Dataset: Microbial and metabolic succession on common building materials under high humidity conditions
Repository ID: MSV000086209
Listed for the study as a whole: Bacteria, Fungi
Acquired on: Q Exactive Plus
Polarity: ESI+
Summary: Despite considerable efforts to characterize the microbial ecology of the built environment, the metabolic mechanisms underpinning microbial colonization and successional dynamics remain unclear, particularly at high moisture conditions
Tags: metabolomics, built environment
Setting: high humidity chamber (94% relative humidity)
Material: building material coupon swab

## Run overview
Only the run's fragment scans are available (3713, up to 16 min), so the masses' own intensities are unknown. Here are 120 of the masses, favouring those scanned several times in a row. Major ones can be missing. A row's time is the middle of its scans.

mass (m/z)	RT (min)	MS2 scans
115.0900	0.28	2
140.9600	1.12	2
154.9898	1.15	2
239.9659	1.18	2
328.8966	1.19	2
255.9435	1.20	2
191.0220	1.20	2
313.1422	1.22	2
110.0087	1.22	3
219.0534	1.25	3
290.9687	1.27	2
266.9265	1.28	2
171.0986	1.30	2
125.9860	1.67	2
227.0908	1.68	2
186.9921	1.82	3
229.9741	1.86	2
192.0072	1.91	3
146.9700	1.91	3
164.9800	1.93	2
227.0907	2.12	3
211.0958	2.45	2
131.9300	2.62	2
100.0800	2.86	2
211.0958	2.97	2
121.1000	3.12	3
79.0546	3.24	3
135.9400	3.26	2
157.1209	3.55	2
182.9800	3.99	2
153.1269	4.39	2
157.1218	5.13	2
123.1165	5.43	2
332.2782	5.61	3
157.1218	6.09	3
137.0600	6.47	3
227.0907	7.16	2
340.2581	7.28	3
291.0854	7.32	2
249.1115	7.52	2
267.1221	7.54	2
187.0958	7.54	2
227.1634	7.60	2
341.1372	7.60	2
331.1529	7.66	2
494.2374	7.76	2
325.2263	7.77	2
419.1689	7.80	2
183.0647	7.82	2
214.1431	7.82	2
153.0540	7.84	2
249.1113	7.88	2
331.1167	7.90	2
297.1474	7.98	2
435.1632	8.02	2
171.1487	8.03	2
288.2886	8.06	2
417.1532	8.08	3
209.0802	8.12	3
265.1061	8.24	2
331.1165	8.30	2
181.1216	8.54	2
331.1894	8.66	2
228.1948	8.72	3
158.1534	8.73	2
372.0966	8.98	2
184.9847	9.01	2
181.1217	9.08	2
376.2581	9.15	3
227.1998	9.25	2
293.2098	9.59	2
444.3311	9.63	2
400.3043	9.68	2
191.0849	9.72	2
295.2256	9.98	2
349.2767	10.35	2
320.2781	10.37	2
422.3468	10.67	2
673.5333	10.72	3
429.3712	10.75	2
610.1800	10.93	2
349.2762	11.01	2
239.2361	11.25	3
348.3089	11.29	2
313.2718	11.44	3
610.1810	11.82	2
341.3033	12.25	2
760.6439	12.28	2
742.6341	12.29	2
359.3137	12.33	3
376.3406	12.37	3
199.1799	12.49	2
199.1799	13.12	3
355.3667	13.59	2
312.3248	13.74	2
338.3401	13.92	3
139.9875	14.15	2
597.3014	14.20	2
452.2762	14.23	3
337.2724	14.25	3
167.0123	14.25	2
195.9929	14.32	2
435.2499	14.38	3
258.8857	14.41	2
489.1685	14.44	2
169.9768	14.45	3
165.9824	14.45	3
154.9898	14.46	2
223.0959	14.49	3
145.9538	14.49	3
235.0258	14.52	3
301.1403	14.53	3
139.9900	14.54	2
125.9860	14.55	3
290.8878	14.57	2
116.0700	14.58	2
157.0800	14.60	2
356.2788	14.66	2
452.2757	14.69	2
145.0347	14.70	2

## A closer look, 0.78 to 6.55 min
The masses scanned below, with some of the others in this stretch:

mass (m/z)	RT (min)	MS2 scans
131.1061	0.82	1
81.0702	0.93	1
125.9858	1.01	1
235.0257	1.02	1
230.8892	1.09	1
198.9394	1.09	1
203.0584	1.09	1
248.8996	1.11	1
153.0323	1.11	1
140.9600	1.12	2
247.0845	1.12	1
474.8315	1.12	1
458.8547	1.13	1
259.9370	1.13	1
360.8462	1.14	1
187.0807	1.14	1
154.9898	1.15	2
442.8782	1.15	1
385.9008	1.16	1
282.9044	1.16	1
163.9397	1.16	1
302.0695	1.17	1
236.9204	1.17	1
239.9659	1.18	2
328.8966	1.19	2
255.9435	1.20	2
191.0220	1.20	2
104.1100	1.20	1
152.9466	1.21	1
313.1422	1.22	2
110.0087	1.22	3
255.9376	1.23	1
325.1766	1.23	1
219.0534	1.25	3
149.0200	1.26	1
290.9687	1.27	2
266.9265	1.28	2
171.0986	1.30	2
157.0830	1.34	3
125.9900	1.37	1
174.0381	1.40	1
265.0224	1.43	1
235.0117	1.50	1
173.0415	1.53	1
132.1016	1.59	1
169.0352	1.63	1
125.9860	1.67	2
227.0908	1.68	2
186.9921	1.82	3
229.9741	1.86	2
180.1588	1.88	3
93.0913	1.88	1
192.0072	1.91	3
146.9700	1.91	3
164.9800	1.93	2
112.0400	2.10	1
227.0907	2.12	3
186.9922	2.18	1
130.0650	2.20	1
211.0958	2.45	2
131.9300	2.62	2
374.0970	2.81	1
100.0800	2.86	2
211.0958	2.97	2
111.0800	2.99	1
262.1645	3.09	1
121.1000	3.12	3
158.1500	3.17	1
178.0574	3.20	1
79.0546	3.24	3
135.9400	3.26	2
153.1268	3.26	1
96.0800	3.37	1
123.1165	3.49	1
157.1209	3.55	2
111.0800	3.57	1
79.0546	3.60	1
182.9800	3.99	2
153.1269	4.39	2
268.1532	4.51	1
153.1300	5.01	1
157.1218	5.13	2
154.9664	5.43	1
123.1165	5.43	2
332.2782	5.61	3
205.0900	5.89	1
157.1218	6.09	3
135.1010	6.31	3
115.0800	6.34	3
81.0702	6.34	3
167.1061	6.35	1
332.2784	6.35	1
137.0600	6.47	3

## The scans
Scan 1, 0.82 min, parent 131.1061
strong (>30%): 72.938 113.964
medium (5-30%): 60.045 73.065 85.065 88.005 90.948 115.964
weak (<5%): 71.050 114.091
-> Likely formula C7H14O2 ([M+H]+, ion C7H15O2+). Much of the strong signal is not assigned to this ion.

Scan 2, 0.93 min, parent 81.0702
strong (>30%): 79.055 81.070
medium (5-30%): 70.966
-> Composition C6H9+; not identified further. This scan alone may not settle the call.

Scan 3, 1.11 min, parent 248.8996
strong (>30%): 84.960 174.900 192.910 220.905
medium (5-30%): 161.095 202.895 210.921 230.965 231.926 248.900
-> Likely inorganic or metal-containing ion. Confidence 0.80.

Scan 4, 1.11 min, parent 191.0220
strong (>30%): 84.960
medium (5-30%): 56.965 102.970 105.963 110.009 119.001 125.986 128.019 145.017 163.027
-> Reads as calcium adduct ion (CaC5H11O5+). Confidence 0.63.

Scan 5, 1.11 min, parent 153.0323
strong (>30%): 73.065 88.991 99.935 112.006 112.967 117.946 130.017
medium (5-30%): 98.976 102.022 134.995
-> Mass differences fit HPO3 to 73.065. Fragments with one fitting formula: 73.065 C4H9O+.

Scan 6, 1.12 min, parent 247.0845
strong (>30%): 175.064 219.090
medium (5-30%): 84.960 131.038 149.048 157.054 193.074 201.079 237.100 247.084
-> Reads as calcium adduct ion (CaC9H19O5+). Confidence 0.56.

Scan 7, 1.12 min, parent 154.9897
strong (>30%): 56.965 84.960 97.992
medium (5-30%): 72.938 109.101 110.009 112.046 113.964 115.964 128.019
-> Reads as iron adduct ion (FeC4H7N2O+). This scan alone may not settle the call. Confidence 0.95.

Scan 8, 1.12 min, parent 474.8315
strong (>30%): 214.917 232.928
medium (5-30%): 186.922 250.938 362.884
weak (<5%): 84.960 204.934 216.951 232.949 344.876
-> Likely inorganic or metal-containing ion. Confidence 0.80.

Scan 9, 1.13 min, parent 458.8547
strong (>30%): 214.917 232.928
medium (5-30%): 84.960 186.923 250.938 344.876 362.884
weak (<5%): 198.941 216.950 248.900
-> Likely inorganic or metal-containing ion. Confidence 0.80.

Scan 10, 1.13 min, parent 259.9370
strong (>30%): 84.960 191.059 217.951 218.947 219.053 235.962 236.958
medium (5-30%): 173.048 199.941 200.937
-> Likely inorganic or metal-containing ion. Confidence 0.80.

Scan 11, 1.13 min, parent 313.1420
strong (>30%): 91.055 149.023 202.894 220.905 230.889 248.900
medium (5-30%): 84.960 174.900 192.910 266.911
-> Benzyl butyl phthalate, CCCCOC(=O)c1ccccc1C(=O)OCc1ccccc1 or a close isomer (C19H20O4, [M+H]+). Much of the strong signal is not assigned to this ion.

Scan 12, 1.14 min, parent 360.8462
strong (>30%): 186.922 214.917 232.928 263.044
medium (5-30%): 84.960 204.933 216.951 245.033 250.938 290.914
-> Likely inorganic or metal-containing ion. Confidence 0.80.

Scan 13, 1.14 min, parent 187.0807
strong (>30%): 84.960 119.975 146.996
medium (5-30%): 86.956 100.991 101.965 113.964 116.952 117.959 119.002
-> No confident match or formula.

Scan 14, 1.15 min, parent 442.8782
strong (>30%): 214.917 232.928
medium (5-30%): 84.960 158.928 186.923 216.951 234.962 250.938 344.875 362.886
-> Likely inorganic or metal-containing ion. Confidence 0.80.

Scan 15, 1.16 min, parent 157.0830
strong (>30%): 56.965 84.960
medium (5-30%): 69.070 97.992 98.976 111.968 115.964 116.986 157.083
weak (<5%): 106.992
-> Best ion formula, uncertain: C6H14NaO3+. This scan alone may not settle the call. Much of the strong signal is not assigned to this ion.

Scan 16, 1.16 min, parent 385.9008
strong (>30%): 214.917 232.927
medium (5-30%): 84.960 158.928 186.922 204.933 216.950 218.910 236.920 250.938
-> Likely inorganic or metal-containing ion. Confidence 0.80.

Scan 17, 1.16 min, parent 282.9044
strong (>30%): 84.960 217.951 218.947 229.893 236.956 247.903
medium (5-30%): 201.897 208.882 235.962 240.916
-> Likely inorganic or metal-containing ion. Confidence 0.80.

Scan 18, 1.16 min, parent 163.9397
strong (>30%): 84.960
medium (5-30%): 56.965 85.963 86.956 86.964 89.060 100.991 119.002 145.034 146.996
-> Unknown.

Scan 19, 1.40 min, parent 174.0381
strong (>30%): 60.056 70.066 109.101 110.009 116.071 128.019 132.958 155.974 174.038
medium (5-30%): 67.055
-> Best ion formula, uncertain: C5H5N5NaO+. Another ion of the same compound would help confirm this. Much of the strong signal is not assigned to this ion.

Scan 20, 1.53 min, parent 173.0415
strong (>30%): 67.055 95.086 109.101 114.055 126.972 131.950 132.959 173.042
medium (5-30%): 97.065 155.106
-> Unassigned.

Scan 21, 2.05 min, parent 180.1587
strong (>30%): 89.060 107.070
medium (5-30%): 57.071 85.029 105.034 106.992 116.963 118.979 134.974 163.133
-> Best ion formula, uncertain: C8H22NO3+. Confidence 0.86.
Annotated peaks:
163.133 = C8H19O3+
107.070 = C4H11O3+
89.060 = C4H9O2+
57.071 = C4H9+

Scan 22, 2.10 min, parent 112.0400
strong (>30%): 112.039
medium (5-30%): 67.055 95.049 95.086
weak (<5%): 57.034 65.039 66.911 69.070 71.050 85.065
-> Fragments with one fitting formula: 65.039 C5H5+, 57.034 C3H5O+.

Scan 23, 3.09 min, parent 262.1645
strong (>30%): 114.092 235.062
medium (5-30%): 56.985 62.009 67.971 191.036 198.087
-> Best ion formula, uncertain: C12H24NO5+. Confidence 0.53.
Annotated peaks:
114.092 = C6H12NO+
Chance of each structure for C12H23NO5 [M+H]+:
CC(C)C(=O)NCCOCCOCCOCC=O: 0.13
something else: 0.87

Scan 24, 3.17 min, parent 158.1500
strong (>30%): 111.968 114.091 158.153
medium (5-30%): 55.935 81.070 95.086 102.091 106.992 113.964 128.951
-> No confident match or formula.

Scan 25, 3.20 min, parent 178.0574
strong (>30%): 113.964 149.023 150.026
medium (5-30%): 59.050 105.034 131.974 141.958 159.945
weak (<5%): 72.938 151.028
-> Mass differences fit C2H4 to 150.026. Fragments with one fitting formula: 59.050 C3H7O+.

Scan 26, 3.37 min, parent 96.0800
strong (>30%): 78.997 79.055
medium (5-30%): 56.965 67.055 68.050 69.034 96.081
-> Likely formula C6H9N ([M+H]+, ion C6H10N+).

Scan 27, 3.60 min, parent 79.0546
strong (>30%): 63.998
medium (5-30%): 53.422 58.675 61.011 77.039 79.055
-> Composition C6H7+; not identified further. Possibly formed in the source.

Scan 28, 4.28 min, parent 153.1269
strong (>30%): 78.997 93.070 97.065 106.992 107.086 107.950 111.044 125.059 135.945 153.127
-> Likely formula C10H16O ([M+H]+, ion C10H17O+). Much of the strong signal is not assigned to this ion.

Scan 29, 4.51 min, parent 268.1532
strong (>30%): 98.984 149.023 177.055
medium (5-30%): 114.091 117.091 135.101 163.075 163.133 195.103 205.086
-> Likely formula C14H18O4 ([M+NH4]+, ion C14H22NO4+). Much of the strong signal is not assigned to this ion.

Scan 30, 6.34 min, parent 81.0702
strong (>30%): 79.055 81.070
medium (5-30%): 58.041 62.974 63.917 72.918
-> Composition C6H9+; not identified further. This scan alone may not settle the call.

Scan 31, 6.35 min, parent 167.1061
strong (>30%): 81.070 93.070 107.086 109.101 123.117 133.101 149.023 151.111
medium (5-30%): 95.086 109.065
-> Likely formula C10H14O2 ([M+H]+, ion C10H15O2+). Confidence 0.74.
Annotated peaks:
123.117 = C9H15+
109.101 = C8H13+
109.065 = C7H9O+
107.086 = C8H11+
95.086 = C7H11+
93.070 = C7H9+
81.070 = C6H9+
Chance of each structure for C10H14O2 [M+H]+:
Nepetalactone, CC1=COC(=O)C2C(C)CCC12: 0.07
Wine lactone, CC1=CC2OC(=O)C(C)C2CC1: 0.04
something else: 0.89

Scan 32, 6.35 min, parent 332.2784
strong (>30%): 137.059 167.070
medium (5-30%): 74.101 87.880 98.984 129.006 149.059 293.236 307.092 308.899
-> Tentative formulas, best first: C18H38NO4+, score 0.68.

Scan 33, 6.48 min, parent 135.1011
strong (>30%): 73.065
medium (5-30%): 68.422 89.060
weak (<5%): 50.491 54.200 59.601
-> [M+H]+ of C6H14O3, probably 2-(2-Ethoxyethoxy)ethanol, CCOCCOCCO. Confidence 0.80. Likely class: Organooxygen compounds.
Annotated peaks:
89.060 = C4H9O2+
73.065 = C4H9O+ from *CCOCC
Chance of each structure for C6H14O3 [M+H]+:
2-(2-Ethoxyethoxy)ethanol, CCOCCOCCO: 0.80
something else: 0.20

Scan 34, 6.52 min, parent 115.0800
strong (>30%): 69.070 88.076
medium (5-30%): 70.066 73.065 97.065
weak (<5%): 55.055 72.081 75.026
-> Not annotated.

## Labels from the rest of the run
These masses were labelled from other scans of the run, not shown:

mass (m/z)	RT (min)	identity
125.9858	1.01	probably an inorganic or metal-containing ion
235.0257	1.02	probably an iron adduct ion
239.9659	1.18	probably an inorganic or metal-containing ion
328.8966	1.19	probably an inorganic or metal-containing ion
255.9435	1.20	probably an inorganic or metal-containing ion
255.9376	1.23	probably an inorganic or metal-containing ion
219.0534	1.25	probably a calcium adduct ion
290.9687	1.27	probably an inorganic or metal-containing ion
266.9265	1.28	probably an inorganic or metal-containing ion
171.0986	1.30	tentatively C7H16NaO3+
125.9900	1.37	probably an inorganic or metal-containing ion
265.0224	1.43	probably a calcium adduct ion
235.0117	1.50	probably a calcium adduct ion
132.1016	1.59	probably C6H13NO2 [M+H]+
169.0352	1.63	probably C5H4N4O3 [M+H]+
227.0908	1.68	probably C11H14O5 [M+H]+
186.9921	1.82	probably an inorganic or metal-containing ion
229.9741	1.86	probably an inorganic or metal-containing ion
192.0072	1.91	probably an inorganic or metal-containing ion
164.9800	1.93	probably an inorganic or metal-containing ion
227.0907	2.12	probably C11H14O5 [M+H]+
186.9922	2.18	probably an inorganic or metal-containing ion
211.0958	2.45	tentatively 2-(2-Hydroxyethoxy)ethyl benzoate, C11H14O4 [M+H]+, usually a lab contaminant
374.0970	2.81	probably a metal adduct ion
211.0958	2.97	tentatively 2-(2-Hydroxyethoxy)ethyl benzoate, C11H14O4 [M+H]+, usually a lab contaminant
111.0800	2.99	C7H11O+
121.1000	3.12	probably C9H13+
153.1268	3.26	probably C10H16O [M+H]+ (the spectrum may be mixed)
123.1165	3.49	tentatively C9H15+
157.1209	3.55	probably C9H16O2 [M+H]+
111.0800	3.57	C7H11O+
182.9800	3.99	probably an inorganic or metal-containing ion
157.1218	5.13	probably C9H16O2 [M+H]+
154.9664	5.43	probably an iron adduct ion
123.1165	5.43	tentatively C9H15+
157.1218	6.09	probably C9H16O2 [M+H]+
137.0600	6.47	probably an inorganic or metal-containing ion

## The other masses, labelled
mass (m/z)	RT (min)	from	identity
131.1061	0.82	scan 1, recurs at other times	probably C7H14O2 [M+H]+ (the spectrum may be mixed) (perhaps background, or a peak's tail)
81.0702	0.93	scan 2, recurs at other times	probably C6H9+ (perhaps background, or a peak's tail)
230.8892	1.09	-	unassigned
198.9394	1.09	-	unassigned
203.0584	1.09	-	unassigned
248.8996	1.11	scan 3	probably an inorganic or metal-containing ion
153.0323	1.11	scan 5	unassigned
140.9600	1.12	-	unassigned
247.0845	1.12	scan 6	probably a calcium adduct ion
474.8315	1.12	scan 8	probably an inorganic or metal-containing ion
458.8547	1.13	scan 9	probably an inorganic or metal-containing ion
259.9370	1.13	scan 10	probably an inorganic or metal-containing ion
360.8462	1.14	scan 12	probably an inorganic or metal-containing ion
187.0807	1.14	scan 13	unassigned
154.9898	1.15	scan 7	probably an iron adduct ion
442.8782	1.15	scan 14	probably an inorganic or metal-containing ion
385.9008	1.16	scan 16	probably an inorganic or metal-containing ion
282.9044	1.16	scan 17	probably an inorganic or metal-containing ion
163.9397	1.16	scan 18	unassigned
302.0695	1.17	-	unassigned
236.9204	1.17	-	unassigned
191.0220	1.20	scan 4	probably a calcium adduct ion
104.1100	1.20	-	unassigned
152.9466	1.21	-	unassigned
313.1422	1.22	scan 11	likely Benzyl butyl phthalate or an isomer, C19H20O4 [M+H]+ (the spectrum may be mixed), usually a lab contaminant
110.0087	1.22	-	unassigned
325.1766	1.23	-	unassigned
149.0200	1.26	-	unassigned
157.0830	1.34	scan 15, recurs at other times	tentatively C6H14NaO3+ (the spectrum may be mixed) (perhaps background, or a peak's tail)
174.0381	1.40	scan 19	tentatively C5H5N5NaO+ (the spectrum may be mixed)
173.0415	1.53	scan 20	unassigned
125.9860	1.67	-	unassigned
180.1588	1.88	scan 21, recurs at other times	tentatively C8H22NO3+ (perhaps background, or a peak's tail)
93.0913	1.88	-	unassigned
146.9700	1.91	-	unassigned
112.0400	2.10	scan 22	unassigned
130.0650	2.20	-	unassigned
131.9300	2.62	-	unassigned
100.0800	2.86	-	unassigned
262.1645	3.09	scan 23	tentatively C12H24NO5+
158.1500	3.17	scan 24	unassigned
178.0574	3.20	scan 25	unassigned
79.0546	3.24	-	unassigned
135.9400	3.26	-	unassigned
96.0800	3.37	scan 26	probably C6H9N [M+H]+
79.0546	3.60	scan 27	probably C6H7+
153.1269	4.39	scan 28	probably C10H16O [M+H]+ (the spectrum may be mixed)
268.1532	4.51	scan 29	probably C14H18O4 [M+NH4]+ (the spectrum may be mixed)
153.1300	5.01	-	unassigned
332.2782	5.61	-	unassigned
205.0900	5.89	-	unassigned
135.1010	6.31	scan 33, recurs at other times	likely 2-(2-Ethoxyethoxy)ethanol, C6H14O3 [M+H]+, usually a lab contaminant (perhaps background, or a peak's tail)
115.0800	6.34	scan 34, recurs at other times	unassigned (perhaps background, or a peak's tail)
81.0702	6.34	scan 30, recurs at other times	probably C6H9+ (perhaps background, or a peak's tail)
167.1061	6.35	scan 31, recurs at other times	probably C10H14O2 [M+H]+ (perhaps background, or a peak's tail)
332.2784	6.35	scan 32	unassigned